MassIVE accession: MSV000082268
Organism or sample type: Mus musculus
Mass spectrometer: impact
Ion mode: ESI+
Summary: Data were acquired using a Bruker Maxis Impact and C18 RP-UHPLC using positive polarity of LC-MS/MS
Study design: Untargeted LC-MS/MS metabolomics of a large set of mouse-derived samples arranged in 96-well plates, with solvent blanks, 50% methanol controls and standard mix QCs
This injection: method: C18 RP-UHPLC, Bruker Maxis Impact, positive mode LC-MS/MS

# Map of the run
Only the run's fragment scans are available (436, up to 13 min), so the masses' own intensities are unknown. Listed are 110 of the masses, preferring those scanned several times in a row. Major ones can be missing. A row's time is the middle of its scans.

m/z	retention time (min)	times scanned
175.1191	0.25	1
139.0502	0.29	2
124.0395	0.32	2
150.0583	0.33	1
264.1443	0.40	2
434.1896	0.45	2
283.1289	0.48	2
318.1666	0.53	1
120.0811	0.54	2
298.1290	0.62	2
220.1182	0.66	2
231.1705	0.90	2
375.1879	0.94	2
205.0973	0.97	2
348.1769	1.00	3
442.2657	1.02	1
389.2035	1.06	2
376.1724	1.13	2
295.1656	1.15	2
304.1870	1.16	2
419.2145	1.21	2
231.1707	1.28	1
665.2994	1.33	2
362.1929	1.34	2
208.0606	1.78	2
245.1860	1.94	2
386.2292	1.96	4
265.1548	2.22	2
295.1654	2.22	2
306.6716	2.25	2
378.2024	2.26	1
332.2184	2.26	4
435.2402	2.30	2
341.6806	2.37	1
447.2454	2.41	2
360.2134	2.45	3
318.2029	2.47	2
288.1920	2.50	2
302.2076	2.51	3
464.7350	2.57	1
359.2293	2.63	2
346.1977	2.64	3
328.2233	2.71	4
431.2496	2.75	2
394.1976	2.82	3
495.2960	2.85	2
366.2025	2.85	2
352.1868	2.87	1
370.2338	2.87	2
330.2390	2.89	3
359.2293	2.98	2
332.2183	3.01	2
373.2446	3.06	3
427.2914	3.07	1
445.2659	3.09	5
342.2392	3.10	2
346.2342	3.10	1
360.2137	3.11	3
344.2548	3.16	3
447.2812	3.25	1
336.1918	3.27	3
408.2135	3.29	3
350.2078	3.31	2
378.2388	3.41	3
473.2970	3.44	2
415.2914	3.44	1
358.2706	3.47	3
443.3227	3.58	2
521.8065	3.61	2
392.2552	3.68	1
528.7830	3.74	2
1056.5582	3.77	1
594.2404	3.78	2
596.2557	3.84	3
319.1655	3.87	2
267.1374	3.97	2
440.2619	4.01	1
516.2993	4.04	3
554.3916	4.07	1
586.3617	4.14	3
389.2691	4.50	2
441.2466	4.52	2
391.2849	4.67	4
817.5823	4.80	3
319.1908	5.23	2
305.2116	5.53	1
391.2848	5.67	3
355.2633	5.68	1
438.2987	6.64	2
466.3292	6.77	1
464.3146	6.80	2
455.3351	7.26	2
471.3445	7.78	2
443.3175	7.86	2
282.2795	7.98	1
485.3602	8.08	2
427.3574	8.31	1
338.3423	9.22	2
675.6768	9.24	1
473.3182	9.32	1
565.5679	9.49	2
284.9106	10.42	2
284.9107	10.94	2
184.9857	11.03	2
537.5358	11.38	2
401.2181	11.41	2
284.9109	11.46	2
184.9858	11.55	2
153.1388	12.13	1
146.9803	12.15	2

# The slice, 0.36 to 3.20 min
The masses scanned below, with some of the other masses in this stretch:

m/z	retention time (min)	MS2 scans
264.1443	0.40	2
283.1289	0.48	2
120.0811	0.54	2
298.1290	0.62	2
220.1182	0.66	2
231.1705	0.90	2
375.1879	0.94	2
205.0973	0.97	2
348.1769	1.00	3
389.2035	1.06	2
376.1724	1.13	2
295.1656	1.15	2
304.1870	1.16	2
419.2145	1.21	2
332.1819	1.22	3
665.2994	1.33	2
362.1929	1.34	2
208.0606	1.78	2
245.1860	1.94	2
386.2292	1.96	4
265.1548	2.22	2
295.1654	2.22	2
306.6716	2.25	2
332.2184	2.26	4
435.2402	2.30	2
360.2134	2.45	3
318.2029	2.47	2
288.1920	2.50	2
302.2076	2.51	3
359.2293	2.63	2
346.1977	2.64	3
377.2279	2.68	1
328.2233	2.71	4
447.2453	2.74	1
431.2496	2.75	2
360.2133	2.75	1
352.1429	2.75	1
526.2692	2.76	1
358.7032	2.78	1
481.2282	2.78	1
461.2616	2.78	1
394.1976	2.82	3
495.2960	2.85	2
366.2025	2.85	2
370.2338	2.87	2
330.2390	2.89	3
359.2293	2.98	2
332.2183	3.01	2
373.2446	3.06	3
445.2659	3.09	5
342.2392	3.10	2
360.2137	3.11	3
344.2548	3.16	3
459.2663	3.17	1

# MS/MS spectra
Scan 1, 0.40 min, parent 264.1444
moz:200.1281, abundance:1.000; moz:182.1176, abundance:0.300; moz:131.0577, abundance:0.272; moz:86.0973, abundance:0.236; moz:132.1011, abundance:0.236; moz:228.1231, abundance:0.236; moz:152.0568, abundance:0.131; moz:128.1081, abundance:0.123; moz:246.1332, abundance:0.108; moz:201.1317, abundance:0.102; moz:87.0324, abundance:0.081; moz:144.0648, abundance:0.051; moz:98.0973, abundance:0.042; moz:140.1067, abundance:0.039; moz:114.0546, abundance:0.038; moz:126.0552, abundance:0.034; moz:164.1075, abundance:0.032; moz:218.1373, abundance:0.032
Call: Ion C11H22NO6+, likely [M+H]+ of C11H21NO6; structure open. Confidence 0.98. Likely class: Carboxylic acids and derivatives.
Peak assignments: 86.0973 C5H12N+ (loss of C6H10O6); 98.0973 C6H12N+ (loss of C5H10O6); 132.1011 C6H14NO2+ (loss of C5H8O4); 144.0648 C6H10NO3+ (loss of C5H12O3); 182.1176 C10H16NO2+; 200.1281 C10H18NO3+ (loss of CH2O2 + H2O); 228.1231 C11H18NO4+ (loss of 2 H2O); 246.1332 C11H20NO5+ (loss of H2O)
Ranked candidates for C11H21NO6 [M+H]+: CC(C)CC(NCC(=O)C(O)C(O)CO)C(=O)O 19%; CC(C)CC(NCC1(O)OCC(O)C1O)C(=O)O (in silico) 16%; other 65%

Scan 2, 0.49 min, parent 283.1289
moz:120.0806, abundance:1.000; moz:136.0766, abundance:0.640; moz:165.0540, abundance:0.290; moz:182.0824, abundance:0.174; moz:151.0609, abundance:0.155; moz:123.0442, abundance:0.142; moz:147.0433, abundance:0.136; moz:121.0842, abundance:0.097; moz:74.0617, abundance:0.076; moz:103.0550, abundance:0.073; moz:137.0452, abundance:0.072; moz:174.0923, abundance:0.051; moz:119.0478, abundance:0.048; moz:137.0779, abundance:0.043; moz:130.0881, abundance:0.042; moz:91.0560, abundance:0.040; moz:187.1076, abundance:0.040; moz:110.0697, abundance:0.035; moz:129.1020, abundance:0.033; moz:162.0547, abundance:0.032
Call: Ion C13H19N2O5+, likely [M+H]+ of C13H18N2O5; structure open. Confidence 0.94. Likely class: Carboxylic acids and derivatives.
Peak assignments: 103.0550 C8H7+ (loss of C5H12N2O5); 123.0442 C7H7O2+ (loss of C6H12N2O3); 136.0766 C8H10NO+ (loss of C5H9NO4); 137.0452 C4H9O5+ (loss of C9H10N2); 147.0433 C9H7O2+ (loss of C4H12N2O3); 151.0609 C5H11O5+ (loss of C8H8N2); 165.0540 C9H9O3+ (loss of C4H10N2O2); 174.0923 C11H12NO+ (loss of C2H7NO4)
Ranked candidates for C13H18N2O5 [M+H]+: Thr-Tyr, CC(O)C(N)C(=O)NC(Cc1ccc(O)cc1)C(=O)O 11%; other 89%

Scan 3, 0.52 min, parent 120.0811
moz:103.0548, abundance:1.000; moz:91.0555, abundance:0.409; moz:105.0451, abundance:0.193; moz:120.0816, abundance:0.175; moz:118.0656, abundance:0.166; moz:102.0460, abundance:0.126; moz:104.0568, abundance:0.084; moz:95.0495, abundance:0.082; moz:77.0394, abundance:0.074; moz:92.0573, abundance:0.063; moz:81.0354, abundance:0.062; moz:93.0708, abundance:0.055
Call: The ion is C8H10N+. Confidence 1.00.
Peak assignments: 77.0394 C6H5+ (loss of C2H5N); 93.0708 C7H9+ (loss of HCN); 102.0460 C8H6+•; 103.0548 C8H7+ (loss of NH3)

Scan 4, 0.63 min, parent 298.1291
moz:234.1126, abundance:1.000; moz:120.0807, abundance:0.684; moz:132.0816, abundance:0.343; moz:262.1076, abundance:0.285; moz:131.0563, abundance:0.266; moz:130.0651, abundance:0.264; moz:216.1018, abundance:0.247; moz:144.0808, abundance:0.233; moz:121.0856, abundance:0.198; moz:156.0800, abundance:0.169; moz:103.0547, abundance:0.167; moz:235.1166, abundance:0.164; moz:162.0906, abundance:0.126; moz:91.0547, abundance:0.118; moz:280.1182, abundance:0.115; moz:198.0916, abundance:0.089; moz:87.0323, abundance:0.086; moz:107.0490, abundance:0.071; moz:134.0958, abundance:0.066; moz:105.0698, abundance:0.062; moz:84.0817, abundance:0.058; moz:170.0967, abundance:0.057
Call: Ion C14H20NO6+, likely [M+H]+ of C14H19NO6; structure open. Confidence 0.99. Likely class: Carboxylic acids and derivatives.
Peak assignments: 84.0817 C5H10N+; 91.0547 C7H7+; 103.0547 C8H7+ (loss of C6H13NO6); 105.0698 C8H9+ (loss of C6H11NO6); 107.0490 C7H7O+ (loss of C7H13NO5); 130.0651 C9H8N+ (loss of C5H12O6); 132.0816 C9H10N+ (loss of C5H10O6); 134.0958 C9H12N+ (loss of C5H8O6); 144.0808 C10H10N+ (loss of C4H10O6); 156.0800 C11H10N+; 162.0906 C10H12NO+ (loss of C4H8O5); 170.0967 C12H12N+; 198.0916 C13H12NO+; 216.1018 C13H14NO2+; 234.1126 C13H16NO3+ (loss of CH2O2 + H2O); 262.1076 C14H16NO4+ (loss of 2 H2O); 280.1182 C14H18NO5+ (loss of H2O)
Ranked candidates for C14H19NO6 [M+H]+: O=C(O)C(Cc1ccccc1)NCC1(O)OCC(O)C1O 28%; O=CC(NC(Cc1ccccc1)C(=O)O)C(O)C(O)CO (in silico) 5%; O=C(O)C(Cc1ccccc1)N=CC(O)C(O)C(O)CO (in silico) 3%; other 64%

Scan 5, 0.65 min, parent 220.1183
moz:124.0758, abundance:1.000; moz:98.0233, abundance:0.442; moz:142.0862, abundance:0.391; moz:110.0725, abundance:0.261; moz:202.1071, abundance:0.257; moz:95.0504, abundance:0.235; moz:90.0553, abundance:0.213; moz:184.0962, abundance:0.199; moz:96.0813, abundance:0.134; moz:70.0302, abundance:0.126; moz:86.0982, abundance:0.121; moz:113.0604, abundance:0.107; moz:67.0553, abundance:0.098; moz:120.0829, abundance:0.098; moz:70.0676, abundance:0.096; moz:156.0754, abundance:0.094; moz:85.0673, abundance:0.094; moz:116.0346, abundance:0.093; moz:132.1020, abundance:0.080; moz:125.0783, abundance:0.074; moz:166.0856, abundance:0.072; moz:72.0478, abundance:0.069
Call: C9H17NO5, [M+H]+: pantothenic acid or an isomer (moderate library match). CC(C)(CO)C(O)C(=O)NCCC(=O)O. (Organic oxygen compounds > Organooxygen compounds).
Peak assignments: 90.0553 C3H8NO2+ (loss of C6H10O3); 96.0813 C6H10N+ (loss of C3H8O5); 98.0233 C4H4NO2+; 113.0604 C6H9O2+ (loss of C3H9NO3); 116.0346 C4H6NO3+ (loss of C5H12O2); 124.0758 C7H10NO+; 142.0862 C7H12NO2+ (loss of C2H6O3); 184.0962 C9H14NO3+ (loss of 2 H2O); 202.1071 C9H16NO4+ (loss of H2O)

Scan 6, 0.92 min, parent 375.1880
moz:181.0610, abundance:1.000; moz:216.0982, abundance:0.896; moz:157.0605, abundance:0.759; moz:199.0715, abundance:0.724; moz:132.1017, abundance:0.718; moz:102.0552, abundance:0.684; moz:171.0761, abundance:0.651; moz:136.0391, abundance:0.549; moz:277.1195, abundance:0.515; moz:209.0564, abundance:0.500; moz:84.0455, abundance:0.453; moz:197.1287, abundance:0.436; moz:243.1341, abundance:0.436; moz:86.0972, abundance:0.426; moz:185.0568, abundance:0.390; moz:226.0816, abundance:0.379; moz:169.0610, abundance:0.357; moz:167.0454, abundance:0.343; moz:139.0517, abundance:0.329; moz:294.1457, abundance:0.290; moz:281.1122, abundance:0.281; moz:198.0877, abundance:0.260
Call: Ion C15H27N4O7+, likely [M+H]+ of C15H26N4O7; structure open. Confidence 0.98.
Peak assignments: 86.0972 C5H12N+; 102.0552 C4H8NO2+; 132.1017 C6H14NO2+; 136.0391 C7H6NO2+; 157.0605 C6H9N2O3+; 167.0454 C7H7N2O3+; 169.0610 C7H9N2O3+; 171.0761 C7H11N2O3+; 181.0610 C8H9N2O3+ (loss of C7H18N2O4); 197.1287 C10H17N2O2+ (loss of C5H10N2O5); 198.0877 C8H12N3O3+ (loss of C7H15NO4); 199.0715 C8H11N2O4+ (loss of C7H16N2O3); 216.0982 C8H14N3O4+ (loss of C7H13NO3); 226.0816 C9H12N3O4+ (loss of C6H15NO3); 243.1341 C11H19N2O4+ (loss of C4H8N2O3); 281.1122 C13H17N2O5+; 294.1457 C14H20N3O4+
Ranked candidates for C15H26N4O7 [M+H]+: Asn-Glu-Leu, CC(C)CC(NC(=O)C(CCC(=O)O)NC(=O)C(N)CC(N)=O)C(=O)O 13%; Asn-Glu-Ile, CCC(C)C(NC(=O)C(CCC(=O)O)NC(=O)C(N)CC(N)=O)C(=O)O 9%; other 78%

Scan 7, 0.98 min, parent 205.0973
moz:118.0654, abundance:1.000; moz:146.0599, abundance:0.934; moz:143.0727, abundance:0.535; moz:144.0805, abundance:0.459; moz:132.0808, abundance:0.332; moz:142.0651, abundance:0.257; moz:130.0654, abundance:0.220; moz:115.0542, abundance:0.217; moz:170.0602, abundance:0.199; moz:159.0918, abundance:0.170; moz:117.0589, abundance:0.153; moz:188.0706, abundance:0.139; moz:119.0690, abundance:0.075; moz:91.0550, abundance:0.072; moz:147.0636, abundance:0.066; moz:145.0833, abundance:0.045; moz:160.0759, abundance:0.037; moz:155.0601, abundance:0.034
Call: Putatively Tryptophan (C11H12N2O2, [M+H]+): NC(Cc1c[nH]c2ccccc12)C(=O)O. Belongs to Organoheterocyclic compounds / Indoles and derivatives.
Peak assignments: 91.0550 C7H7+ (loss of C4H6N2O2); 115.0542 C9H7+ (loss of C2H6N2O2); 118.0654 C8H8N+ (loss of C3H5NO2); 130.0654 C9H8N+ indolylmethyl (quinolinium); 132.0808 C9H10N+ (loss of C2H3NO2); 142.0651 C10H8N+ (loss of CH5NO2); 143.0727 C10H9N+•; 144.0805 C10H10N+ (loss of CH3NO2); 146.0599 C9H8NO+ (loss of C2H5NO); 159.0918 C10H11N2+ tryptophan immonium; 170.0602 C11H8NO+ (loss of H2O + NH3); 188.0706 C11H10NO2+ (loss of NH3)

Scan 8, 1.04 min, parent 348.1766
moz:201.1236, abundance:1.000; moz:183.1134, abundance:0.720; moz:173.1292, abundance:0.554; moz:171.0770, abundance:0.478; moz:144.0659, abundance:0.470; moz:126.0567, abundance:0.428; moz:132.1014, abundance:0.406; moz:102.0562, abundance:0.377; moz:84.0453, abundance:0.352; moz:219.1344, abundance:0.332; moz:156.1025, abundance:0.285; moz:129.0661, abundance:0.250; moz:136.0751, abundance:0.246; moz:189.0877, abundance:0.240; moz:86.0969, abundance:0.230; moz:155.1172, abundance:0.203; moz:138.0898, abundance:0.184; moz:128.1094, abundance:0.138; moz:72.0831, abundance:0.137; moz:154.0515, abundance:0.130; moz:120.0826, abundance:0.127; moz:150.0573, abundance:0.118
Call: Ion C14H26N3O7+, likely [M+H]+ of C14H25N3O7; structure open. Confidence 0.96.
Peak assignments: 84.0453 C4H6NO+; 86.0969 C5H12N+; 129.0661 C5H9N2O2+; 132.1014 C6H14NO2+; 136.0751 C8H10NO+; 144.0659 C6H10NO3+; 155.1172 C8H15N2O+ (loss of C6H11NO6); 156.1025 C8H14NO2+ (loss of C6H12N2O5); 171.0770 C7H11N2O3+ (loss of C7H15NO4); 173.1292 C8H17N2O2+ (loss of C6H9NO5); 183.1134 C9H15N2O2+ (loss of C5H11NO5); 189.0877 C7H13N2O4+ (loss of C7H13NO3); 201.1236 C9H17N2O3+ (loss of C5H9NO4); 219.1344 C9H19N2O4+ (loss of C5H7NO3)
Ranked candidates for C14H25N3O7 [M+H]+: Glu-Ser-Ile, CCC(C)C(NC(=O)C(CO)NC(=O)C(N)CCC(=O)O)C(=O)O 8%; Glu-Ser-Leu, CC(C)CC(NC(=O)C(CO)NC(=O)C(N)CCC(=O)O)C(=O)O 7%; other 85%

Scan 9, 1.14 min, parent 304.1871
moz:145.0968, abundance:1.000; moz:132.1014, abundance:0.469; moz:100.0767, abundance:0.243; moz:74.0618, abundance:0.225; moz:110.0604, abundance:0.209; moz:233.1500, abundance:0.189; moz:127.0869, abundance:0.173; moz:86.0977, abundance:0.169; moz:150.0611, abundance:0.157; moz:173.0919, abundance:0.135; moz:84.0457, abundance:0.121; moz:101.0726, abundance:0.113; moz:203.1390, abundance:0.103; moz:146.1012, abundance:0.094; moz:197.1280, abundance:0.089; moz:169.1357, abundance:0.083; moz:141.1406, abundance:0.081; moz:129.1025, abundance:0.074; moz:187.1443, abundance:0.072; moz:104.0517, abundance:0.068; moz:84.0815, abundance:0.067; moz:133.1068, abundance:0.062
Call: Ion C13H26N3O5+, likely [M+H]+ of C13H25N3O5; structure open. Confidence 0.96. Likely class: Polypeptides.
Peak assignments: 84.0815 C5H10N+; 100.0767 C5H10NO+; 110.0604 C6H8NO+ (loss of C7H18N2O4); 127.0869 C6H11N2O+ (loss of C7H15NO4); 129.1025 C6H13N2O+ (loss of C7H13NO4); 132.1014 C6H14NO2+ (loss of C7H12N2O3); 145.0968 C6H13N2O2+ (loss of C7H13NO3); 173.0919 C7H13N2O3+ (loss of C6H13NO2); 187.1443 C9H19N2O2+ (loss of C4H7NO3); 197.1280 C10H17N2O2+ (loss of C3H9NO3); 203.1390 C9H19N2O3+ (loss of C4H7NO2); 233.1500 C10H21N2O4+ (loss of C3H5NO)
Ranked candidates for C13H25N3O5 [M+H]+: Ala-Thr-Leu, CC(C)CC(NC(=O)C(NC(=O)C(C)N)C(C)O)C(=O)O 10%; Thr-Ala-Leu, CC(C)CC(NC(=O)C(C)NC(=O)C(N)C(C)O)C(=O)O 6%; Ala-Thr-Ile, CCC(C)C(NC(=O)C(NC(=O)C(C)N)C(C)O)C(=O)O 4%; other 80%

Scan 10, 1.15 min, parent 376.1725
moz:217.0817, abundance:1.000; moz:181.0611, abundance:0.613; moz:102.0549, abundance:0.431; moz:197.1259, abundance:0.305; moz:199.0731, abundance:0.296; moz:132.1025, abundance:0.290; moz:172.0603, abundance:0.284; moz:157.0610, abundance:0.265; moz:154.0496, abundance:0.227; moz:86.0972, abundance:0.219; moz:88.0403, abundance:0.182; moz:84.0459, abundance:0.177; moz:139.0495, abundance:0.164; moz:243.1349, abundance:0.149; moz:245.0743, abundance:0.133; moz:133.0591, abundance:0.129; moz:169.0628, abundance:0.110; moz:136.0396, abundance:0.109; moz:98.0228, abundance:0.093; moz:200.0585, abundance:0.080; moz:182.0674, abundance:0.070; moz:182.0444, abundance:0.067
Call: Ion C15H26N3O8+, likely [M+H]+ of C15H25N3O8; structure open. Confidence 0.97. Likely class: Polypeptides.
Peak assignments: 86.0972 C5H12N+; 98.0228 C4H4NO2+; 102.0549 C4H8NO2+; 132.1025 C6H14NO2+; 136.0396 C7H6NO2+; 139.0495 C6H7N2O2+; 154.0496 C7H8NO3+; 157.0610 C6H9N2O3+; 169.0628 C10H7N3+•; 172.0603 C7H10NO4+; 181.0611 C8H9N2O3+ (loss of C7H17NO5); 182.0444 C8H8NO4+ (loss of C7H18N2O4); 217.0817 C8H13N2O5+ (loss of C7H13NO3); 243.1349 C11H19N2O4+ (loss of C4H7NO4)
Ranked candidates for C15H25N3O8 [M+H]+: Asp-Glu-Leu, CC(C)CC(NC(=O)C(CCC(=O)O)NC(=O)C(N)CC(=O)O)C(=O)O 10%; Asp-Glu-Ile, CCC(C)C(NC(=O)C(CCC(=O)O)NC(=O)C(N)CC(=O)O)C(=O)O 7%; Glu-Asp-Ile, CCC(C)C(NC(=O)C(CC(=O)O)NC(=O)C(N)CCC(=O)O)C(=O)O 4%; other 79%

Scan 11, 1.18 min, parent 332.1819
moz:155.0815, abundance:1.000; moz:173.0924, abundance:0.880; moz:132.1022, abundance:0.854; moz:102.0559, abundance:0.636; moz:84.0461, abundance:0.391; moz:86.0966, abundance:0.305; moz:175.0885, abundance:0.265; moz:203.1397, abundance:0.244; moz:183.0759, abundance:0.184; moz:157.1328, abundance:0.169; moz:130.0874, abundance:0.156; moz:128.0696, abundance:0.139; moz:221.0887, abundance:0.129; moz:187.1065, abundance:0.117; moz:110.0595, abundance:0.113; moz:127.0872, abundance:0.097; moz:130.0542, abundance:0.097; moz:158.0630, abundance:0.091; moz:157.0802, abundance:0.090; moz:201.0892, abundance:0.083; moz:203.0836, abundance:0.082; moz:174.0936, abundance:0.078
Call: Ion C14H26N3O6+, likely [M+H]+ of C14H25N3O6; structure open. Confidence 0.99.
Peak assignments: 86.0966 C5H12N+; 102.0559 C4H8NO2+; 110.0595 C6H8NO+; 127.0872 C6H11N2O+; 132.1022 C6H14NO2+; 155.0815 C7H11N2O2+ (loss of C7H15NO4); 157.1328 C8H17N2O+ (loss of C6H9NO5); 173.0924 C7H13N2O3+ (loss of C7H13NO3); 183.0759 C8H11N2O3+ (loss of C6H15NO3); 203.1397 C9H19N2O3+ (loss of C5H7NO3)
Ranked candidates for C14H25N3O6 [M+H]+: Glu-Ala-Leu, CC(C)CC(NC(=O)C(C)NC(=O)C(N)CCC(=O)O)C(=O)O 8%; Glu-Ala-Ile, CCC(C)C(NC(=O)C(C)NC(=O)C(N)CCC(=O)O)C(=O)O 4%; other 88%

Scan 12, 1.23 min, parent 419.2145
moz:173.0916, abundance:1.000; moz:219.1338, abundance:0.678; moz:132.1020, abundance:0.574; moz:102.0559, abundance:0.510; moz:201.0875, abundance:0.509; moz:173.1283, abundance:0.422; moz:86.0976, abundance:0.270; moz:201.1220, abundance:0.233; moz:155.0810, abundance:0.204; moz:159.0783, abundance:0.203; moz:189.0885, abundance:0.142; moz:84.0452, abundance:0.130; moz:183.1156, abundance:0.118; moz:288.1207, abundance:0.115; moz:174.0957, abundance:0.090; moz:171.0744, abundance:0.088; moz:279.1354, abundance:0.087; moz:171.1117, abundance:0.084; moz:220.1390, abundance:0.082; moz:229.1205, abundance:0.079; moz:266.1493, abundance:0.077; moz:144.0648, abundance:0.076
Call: Ion C17H31N4O8+, likely [M+H]+ of C17H30N4O8; structure open. Confidence 0.97. Likely class: Polypeptides.
Peak assignments: 84.0452 C4H6NO+; 102.0559 C4H8NO2+; 132.1020 C6H14NO2+; 144.0648 C6H10NO3+; 155.0810 C7H11N2O2+; 159.0783 C9H9N3+•; 173.0916 C7H13N2O3+; 173.1283 C8H17N2O2+; 201.0875 C8H13N2O4+; 219.1338 C9H19N2O4+; 266.1493 C13H20N3O3+ (loss of C4H11NO5)
Ranked candidates for C17H30N4O8 [M+H]+: CC(C)CC(NC(=O)C(CO)NC(=O)C(CCC(=O)O)NC(=O)C(C)N)C(=O)O (in silico) 13%; CCC(C)C(NC(=O)C(CO)NC(=O)C(CCC(=O)O)NC(=O)C(C)N)C(=O)O (in silico) 4%; other 83%

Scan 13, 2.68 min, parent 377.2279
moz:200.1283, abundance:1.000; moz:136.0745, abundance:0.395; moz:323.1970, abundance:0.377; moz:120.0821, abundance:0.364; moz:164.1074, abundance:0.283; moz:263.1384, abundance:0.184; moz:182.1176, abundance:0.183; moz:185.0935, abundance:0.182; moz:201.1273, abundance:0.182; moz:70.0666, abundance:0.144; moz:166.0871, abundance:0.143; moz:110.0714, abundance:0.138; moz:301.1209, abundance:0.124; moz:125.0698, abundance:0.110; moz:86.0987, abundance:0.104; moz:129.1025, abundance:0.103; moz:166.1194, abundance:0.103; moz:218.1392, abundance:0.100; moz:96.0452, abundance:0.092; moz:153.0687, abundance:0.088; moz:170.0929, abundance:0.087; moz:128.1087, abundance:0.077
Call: Losses from the precursor: 3 H2O to 323.1970. Small ions: 164.1074 C10H14NO+, 129.1025 C6H13N2O+, 110.0714 C5H8N3+. No formula scored well. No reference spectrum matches.

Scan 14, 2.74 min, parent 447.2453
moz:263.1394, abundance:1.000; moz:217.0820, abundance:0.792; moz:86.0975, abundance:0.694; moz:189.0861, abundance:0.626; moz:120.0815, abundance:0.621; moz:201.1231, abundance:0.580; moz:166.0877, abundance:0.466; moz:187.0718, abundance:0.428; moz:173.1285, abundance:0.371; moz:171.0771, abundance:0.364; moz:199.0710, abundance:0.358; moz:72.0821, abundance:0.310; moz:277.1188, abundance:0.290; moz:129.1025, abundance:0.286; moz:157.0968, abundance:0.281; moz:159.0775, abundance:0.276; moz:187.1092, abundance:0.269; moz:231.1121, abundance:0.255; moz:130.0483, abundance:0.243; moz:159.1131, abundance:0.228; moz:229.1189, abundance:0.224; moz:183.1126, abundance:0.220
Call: Ion C19H35N4O8+, likely [M+H]+ of C19H34N4O8; structure open. This scan alone may not settle the call. Confidence 0.93.
Peak assignments: 129.1025 C6H13N2O+; 157.0968 C7H13N2O2+; 159.0775 C6H11N2O3+; 159.1131 C7H15N2O2+; 171.0771 C7H11N2O3+; 173.1285 C8H17N2O2+; 183.1126 C9H15N2O2+; 187.0718 C7H11N2O4+; 189.0861 C7H13N2O4+; 199.0710 C8H11N2O4+; 201.1231 C9H17N2O3+; 217.0820 C8H13N2O5+; 229.1189 C10H17N2O4+; 231.1121 C13H15N2O2+

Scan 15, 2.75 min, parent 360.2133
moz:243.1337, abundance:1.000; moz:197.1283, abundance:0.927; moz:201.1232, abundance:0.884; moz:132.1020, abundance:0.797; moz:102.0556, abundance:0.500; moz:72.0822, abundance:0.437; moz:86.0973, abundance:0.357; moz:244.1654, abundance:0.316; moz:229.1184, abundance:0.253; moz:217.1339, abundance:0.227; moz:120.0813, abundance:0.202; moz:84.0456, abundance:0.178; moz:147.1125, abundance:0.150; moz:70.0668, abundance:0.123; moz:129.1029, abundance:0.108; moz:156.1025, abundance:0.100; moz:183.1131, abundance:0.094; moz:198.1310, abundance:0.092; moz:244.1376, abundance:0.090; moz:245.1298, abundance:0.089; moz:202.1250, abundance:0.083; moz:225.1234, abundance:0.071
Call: Ion C16H30N3O6+, likely [M+H]+ of C16H29N3O6; structure open. Confidence 0.98.
Peak assignments: 86.0973 C5H12N+; 102.0556 C4H8NO2+; 129.1029 C6H13N2O+; 132.1020 C6H14NO2+; 147.1125 C6H15N2O2+; 156.1025 C8H14NO2+; 183.1131 C9H15N2O2+ (loss of C7H15NO4); 197.1283 C10H17N2O2+ (loss of C6H13NO4); 201.1232 C9H17N2O3+ (loss of C7H13NO3); 217.1339 C13H17N2O+; 225.1234 C11H17N2O3+ (loss of C5H13NO3); 229.1184 C10H17N2O4+ (loss of C6H13NO2); 243.1337 C11H19N2O4+ (loss of C5H11NO2); 244.1654 C11H22N3O3+ (loss of C5H8O3)
Ranked candidates for C16H29N3O6 [M+H]+: Val-Glu-Leu, CC(C)CC(NC(=O)C(CCC(=O)O)NC(=O)C(N)C(C)C)C(=O)O 11%; Glu-Leu-Val, CC(C)CC(NC(=O)C(N)CCC(=O)O)C(=O)NC(C(=O)O)C(C)C 6%; Val-Glu-Ile, CCC(C)C(NC(=O)C(CCC(=O)O)NC(=O)C(N)C(C)C)C(=O)O 6%; Glu-Val-Leu, CC(C)CC(NC(=O)C(NC(=O)C(N)CCC(=O)O)C(C)C)C(=O)O 4%; Glu-Ile-Val, CCC(C)C(NC(=O)C(N)CCC(=O)O)C(=O)NC(C(=O)O)C(C)C 3%; other 70%

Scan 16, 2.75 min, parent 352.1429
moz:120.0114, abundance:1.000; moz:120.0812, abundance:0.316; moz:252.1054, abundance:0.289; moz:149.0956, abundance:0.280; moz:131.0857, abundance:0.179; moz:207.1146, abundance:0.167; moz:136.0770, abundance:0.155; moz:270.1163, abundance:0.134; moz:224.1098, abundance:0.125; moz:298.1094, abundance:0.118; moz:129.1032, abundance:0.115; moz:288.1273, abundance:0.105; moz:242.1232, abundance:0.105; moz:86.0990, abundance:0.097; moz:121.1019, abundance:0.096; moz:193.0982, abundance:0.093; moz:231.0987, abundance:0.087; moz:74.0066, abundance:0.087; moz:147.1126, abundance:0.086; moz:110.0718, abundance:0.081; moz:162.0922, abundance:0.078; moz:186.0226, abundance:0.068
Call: Ion C14H26NO7S+, likely [M+H]+ of C14H25NO7S; structure open. Confidence 0.76.
Peak assignments: 74.0066 C2H4NS+; 120.0114 C3H6NO2S+; 121.1019 C9H13+; 131.0857 C10H11+; 149.0956 C10H13O+; 162.0922 C10H12NO+; 186.0226 C7H8NO3S+; 224.1098 C12H18NOS+; 242.1232 C8H20NO7+ (loss of C6H6S); 252.1054 C13H18NO2S+; 270.1163 C13H20NO3S+; 288.1273 C13H22NO4S+ (loss of CH2O2 + H2O)

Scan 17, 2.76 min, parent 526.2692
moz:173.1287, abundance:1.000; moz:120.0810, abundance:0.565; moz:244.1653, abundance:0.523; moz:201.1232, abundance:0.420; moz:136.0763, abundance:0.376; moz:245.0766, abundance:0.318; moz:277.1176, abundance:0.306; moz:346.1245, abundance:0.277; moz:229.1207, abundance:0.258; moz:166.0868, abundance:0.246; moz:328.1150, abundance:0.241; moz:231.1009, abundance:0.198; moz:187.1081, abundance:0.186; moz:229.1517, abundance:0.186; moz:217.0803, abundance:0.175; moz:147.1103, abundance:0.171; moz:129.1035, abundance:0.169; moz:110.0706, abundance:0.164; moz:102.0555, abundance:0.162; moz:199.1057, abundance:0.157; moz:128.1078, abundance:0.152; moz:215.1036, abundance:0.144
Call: Small ions: 173.1287 C8H17N2O2+, 166.0868 C9H12NO2+, 136.0763 C8H10NO+, 102.0555 C4H8NO2+. No formula scored well. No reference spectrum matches.

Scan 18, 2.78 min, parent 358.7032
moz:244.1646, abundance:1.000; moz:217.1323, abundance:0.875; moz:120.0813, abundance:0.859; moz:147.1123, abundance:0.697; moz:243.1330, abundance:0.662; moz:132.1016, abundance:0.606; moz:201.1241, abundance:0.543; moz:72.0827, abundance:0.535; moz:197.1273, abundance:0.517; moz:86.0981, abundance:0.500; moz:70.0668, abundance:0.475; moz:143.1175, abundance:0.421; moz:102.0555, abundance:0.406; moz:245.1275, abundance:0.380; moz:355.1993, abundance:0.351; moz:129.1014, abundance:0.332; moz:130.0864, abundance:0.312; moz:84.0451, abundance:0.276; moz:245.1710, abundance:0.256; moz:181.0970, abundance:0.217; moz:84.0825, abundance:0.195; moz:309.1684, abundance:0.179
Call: Small ions: 147.1123 C6H15N2O2+, 132.1016 C6H14NO2+, 130.0864 C6H12NO2+, 102.0555 C4H8NO2+. No formula scored well. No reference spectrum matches.

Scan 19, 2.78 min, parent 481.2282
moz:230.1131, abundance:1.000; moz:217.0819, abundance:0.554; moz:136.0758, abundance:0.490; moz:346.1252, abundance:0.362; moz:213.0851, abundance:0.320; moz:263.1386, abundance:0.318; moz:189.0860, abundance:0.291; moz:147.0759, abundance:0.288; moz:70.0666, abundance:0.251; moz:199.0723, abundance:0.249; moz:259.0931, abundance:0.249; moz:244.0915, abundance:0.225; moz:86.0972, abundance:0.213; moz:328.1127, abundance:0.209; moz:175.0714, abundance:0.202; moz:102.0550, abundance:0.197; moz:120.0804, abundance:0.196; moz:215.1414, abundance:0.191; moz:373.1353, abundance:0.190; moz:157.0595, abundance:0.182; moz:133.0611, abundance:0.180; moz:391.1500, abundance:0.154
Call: Small ions: 147.0759 C5H11N2O3+, 136.0758 C8H10NO+, 102.0550 C4H8NO2+. No formula scored well. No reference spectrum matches.

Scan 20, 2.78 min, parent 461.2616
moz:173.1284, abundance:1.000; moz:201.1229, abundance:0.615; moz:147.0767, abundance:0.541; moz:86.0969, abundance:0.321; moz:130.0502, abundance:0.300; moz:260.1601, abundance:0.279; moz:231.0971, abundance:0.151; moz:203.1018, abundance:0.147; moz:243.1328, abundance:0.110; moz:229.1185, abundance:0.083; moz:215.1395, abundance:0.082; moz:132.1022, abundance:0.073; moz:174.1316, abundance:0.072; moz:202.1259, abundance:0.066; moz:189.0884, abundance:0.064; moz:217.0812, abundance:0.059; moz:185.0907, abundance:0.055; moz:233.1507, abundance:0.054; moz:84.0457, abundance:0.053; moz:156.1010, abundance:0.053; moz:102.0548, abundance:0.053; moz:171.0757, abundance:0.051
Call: Ion formula probably C20H37N4O8+. Confidence 0.51.
Peak assignments: 86.0969 C5H12N+; 102.0548 C4H8NO2+; 130.0502 C5H8NO3+; 132.1022 C6H14NO2+; 147.0767 C5H11N2O3+; 171.0757 C7H11N2O3+; 173.1284 C8H17N2O2+; 201.1229 C9H17N2O3+; 203.1018 C8H15N2O4+; 215.1395 C10H19N2O3+; 217.0812 C8H13N2O5+; 229.1185 C10H17N2O4+; 231.0971 C9H15N2O5+; 260.1601 C11H22N3O4+

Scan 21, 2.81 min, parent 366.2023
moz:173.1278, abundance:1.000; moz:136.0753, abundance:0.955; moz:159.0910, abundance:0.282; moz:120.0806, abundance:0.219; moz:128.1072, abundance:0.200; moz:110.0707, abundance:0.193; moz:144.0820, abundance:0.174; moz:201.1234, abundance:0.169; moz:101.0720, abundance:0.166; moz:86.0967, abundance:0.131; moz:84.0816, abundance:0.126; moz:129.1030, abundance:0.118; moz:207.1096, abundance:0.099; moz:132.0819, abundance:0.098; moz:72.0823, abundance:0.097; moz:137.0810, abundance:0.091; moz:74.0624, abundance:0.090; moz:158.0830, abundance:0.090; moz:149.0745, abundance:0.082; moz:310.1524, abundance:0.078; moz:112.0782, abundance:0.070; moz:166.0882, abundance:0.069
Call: Ion C18H28N3O5+, likely [M+H]+ of C18H27N3O5; structure open. Confidence 0.94.
Peak assignments: 84.0816 C5H10N+; 86.0967 C5H12N+; 110.0707 C5H8N3+; 128.1072 C7H14NO+; 129.1030 C6H13N2O+; 136.0753 C8H10NO+; 159.0910 C10H11N2+; 173.1278 C8H17N2O2+ (loss of C10H11NO3); 201.1234 C9H17N2O3+ (loss of C9H11NO2)
Ranked candidates for C18H27N3O5 [M+H]+: Ala-Tyr-Leu, CC(C)CC(NC(=O)C(Cc1ccc(O)cc1)NC(=O)C(C)N)C(=O)O 5%; Ala-Tyr-Ile, CCC(C)C(NC(=O)C(Cc1ccc(O)cc1)NC(=O)C(C)N)C(=O)O 4%; Tyr-Ala-Leu, CC(C)CC(NC(=O)C(C)NC(=O)C(N)Cc1ccc(O)cc1)C(=O)O 4%; other 87%

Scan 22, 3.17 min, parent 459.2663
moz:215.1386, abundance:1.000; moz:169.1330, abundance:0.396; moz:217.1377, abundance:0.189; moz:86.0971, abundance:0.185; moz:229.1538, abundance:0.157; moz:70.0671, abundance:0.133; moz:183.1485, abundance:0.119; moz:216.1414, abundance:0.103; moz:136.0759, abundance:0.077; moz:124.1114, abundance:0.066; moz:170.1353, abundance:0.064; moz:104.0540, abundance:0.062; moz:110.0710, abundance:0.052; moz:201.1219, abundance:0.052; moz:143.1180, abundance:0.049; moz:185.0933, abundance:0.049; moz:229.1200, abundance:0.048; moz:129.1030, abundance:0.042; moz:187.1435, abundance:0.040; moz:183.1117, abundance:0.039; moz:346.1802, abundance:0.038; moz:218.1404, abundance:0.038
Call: Small ions: 136.0759 C8H10NO+, 110.0710 C5H8N3+. No formula scored well. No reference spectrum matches.

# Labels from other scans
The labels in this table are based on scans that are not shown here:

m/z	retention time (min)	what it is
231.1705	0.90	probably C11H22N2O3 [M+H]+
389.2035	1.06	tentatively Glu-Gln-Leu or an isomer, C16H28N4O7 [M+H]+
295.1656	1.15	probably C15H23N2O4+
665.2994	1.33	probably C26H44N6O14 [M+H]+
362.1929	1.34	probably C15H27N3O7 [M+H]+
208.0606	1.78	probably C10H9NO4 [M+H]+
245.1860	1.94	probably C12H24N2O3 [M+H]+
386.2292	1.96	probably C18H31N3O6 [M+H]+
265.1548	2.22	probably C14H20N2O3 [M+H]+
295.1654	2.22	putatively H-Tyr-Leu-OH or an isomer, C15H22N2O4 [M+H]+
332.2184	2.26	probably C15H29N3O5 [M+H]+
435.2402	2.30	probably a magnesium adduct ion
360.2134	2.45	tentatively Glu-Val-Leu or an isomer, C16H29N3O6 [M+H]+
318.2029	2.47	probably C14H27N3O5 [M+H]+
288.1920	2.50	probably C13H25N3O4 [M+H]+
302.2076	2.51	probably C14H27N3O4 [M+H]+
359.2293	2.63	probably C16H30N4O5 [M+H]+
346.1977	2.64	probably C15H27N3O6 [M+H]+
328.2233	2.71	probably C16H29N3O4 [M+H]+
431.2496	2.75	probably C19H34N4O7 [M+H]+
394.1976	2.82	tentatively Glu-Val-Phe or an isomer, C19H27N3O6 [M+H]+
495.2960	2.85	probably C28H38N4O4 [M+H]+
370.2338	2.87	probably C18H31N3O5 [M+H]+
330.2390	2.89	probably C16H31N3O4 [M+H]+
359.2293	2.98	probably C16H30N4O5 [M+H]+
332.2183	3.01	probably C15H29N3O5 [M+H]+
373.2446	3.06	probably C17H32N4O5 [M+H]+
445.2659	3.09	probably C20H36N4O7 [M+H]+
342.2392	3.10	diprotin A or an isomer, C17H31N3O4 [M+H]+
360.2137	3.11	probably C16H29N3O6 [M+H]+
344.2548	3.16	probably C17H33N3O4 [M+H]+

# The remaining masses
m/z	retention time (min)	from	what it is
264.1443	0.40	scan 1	probably C11H21NO6 [M+H]+
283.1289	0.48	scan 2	probably C13H18N2O5 [M+H]+
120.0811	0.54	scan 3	C8H10N+
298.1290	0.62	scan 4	probably C14H19NO6 [M+H]+
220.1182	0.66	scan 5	tentatively pantothenic acid or an isomer, C9H17NO5 [M+H]+
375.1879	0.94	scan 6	probably C15H26N4O7 [M+H]+
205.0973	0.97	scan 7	putatively Tryptophan, C11H12N2O2 [M+H]+
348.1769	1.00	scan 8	probably C14H25N3O7 [M+H]+
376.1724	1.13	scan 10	probably C15H25N3O8 [M+H]+
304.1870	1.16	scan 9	probably C13H25N3O5 [M+H]+
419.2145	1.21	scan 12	probably C17H30N4O8 [M+H]+
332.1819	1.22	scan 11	probably C14H25N3O6 [M+H]+
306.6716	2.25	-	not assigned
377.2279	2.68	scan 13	not assigned
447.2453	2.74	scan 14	probably C19H34N4O8 [M+H]+
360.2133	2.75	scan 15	probably C16H29N3O6 [M+H]+
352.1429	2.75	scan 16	probably C14H25NO7S [M+H]+
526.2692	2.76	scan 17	not assigned
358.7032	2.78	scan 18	not assigned
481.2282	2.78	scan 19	not assigned
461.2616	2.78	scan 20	tentatively C20H37N4O8+
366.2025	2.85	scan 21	probably C18H27N3O5 [M+H]+
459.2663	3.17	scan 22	not assigned